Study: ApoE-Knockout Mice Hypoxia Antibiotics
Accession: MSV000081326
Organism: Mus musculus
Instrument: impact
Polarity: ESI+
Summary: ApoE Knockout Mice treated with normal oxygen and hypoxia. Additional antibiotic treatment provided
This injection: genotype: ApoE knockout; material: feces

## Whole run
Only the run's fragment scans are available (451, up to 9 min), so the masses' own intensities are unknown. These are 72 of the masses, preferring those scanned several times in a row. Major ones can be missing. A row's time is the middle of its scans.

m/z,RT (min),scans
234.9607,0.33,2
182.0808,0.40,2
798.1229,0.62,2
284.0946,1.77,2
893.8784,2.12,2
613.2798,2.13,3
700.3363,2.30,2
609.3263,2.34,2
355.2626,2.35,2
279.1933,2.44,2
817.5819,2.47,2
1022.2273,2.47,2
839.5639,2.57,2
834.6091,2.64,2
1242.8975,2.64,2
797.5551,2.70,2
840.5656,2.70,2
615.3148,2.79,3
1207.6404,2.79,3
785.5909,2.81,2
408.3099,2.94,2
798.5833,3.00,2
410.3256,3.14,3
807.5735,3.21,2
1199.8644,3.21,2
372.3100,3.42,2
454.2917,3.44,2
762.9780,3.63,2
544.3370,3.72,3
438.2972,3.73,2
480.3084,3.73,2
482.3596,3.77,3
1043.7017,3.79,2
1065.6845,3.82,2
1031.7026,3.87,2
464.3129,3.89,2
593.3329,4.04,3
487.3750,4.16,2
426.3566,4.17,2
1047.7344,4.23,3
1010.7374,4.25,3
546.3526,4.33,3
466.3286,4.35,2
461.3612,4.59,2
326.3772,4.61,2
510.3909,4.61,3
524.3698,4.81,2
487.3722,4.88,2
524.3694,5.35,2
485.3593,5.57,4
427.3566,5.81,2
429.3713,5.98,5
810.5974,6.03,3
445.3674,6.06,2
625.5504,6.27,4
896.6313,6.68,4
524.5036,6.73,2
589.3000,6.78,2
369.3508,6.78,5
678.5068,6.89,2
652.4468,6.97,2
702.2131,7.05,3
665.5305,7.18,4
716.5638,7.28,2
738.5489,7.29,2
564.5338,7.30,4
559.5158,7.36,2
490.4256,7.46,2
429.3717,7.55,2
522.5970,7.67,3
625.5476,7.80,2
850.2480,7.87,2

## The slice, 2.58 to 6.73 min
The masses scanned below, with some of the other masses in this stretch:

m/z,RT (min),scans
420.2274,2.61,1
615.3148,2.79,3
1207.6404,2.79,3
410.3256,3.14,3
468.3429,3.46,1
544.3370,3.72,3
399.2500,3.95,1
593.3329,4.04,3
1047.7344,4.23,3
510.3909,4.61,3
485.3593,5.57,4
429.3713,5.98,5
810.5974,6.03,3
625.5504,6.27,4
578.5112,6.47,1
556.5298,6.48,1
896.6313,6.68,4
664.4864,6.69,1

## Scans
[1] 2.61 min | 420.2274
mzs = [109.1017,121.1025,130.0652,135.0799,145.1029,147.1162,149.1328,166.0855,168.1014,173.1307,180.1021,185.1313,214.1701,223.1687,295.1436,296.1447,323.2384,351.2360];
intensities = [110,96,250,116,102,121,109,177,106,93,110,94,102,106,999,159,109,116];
Ion formula probably C25H30N3O3+.
Peak assignments:
- 109.1017 C8H13+
- 130.0652 C9H8N+
- 135.0799 C9H11O+
- 147.1162 C11H15+
- 149.1328 C11H17+
- 166.0855 C9H12NO2+
- 168.1014 C9H14NO2+
- 180.1021 C10H14NO2+
- 185.1313 C14H17+
- 214.1701 C16H22+•
- 223.1687 C14H23O2+
- 295.1436 C18H19N2O2+

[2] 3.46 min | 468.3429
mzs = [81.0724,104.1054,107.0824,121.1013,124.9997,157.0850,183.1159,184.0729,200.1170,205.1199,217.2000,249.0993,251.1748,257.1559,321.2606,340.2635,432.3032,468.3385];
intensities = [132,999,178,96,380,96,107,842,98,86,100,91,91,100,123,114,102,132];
Ion formula probably C23H51NO6P+.

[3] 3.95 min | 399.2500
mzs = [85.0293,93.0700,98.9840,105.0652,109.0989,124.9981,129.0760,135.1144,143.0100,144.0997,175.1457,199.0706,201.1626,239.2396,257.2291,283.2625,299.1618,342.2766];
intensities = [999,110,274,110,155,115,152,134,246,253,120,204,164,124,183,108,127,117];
C23H36NaO4+; most likely C23H36O4 as [M+Na]+. No structure assigned.

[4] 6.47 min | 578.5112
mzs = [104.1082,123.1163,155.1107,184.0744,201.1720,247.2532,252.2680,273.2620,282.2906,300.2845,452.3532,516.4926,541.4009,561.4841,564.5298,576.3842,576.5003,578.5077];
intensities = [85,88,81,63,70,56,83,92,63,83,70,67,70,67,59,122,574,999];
Composition C34H69NNaO4+; not identified further. Another ion of the same compound would help confirm this.

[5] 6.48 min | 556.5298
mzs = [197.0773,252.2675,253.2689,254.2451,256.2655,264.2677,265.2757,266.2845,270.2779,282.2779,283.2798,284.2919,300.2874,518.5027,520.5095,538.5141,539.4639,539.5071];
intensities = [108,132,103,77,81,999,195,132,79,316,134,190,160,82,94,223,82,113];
Likely the lipid Cer 34:0;O3 (C34H69NO4, [M+H]+).
Peak assignments:
- 252.2675 C17H34N+
- 264.2677 C18H34N+
- 270.2779 C17H36NO+
- 282.2779 C18H36NO+
- 300.2874 C18H38NO2+

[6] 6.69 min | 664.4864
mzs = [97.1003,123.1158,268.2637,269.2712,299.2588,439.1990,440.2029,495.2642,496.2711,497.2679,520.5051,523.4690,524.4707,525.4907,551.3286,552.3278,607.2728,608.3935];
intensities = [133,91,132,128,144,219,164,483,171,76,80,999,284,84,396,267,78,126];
Low-mass fragments fit 123.1158 C9H15+, 97.1003 C7H13+. No formula scored well. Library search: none.

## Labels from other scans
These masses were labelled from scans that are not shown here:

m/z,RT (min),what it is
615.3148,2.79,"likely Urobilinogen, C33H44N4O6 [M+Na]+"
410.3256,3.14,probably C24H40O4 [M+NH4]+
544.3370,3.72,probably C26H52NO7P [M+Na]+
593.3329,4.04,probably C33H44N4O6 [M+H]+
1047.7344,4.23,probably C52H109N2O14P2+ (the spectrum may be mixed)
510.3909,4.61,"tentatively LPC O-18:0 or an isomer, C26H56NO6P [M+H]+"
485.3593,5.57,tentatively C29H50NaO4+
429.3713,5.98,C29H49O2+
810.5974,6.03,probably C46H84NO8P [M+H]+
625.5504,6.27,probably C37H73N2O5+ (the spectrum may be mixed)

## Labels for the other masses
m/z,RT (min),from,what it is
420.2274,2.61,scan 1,tentatively C25H30N3O3+
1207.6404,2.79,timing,probably [2M+Na]+ of the molecule that gives 615.3148 (likely Urobilinogen)
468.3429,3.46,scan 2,tentatively C23H51NO6P+
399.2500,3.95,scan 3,probably C23H36O4 [M+Na]+
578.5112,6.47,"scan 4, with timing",probably [M+Na]+ of the molecule that gives 556.5298 (likely Cer 34:0;O3)
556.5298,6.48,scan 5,"likely Cer 34:0;O3, C34H69NO4 [M+H]+"
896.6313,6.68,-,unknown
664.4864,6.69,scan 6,unknown

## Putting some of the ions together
- At 2.79 min, 2 masses probably come from one molecule, likely Urobilinogen (C33H44N4O6): 615.3148 [M+Na]+ and 1207.6404 [2M+Na]+.
- At 6.48 min, 2 masses probably come from one molecule, likely Cer 34:0;O3 (C34H69NO4): 556.5298 [M+H]+ and 578.5112 [M+Na]+.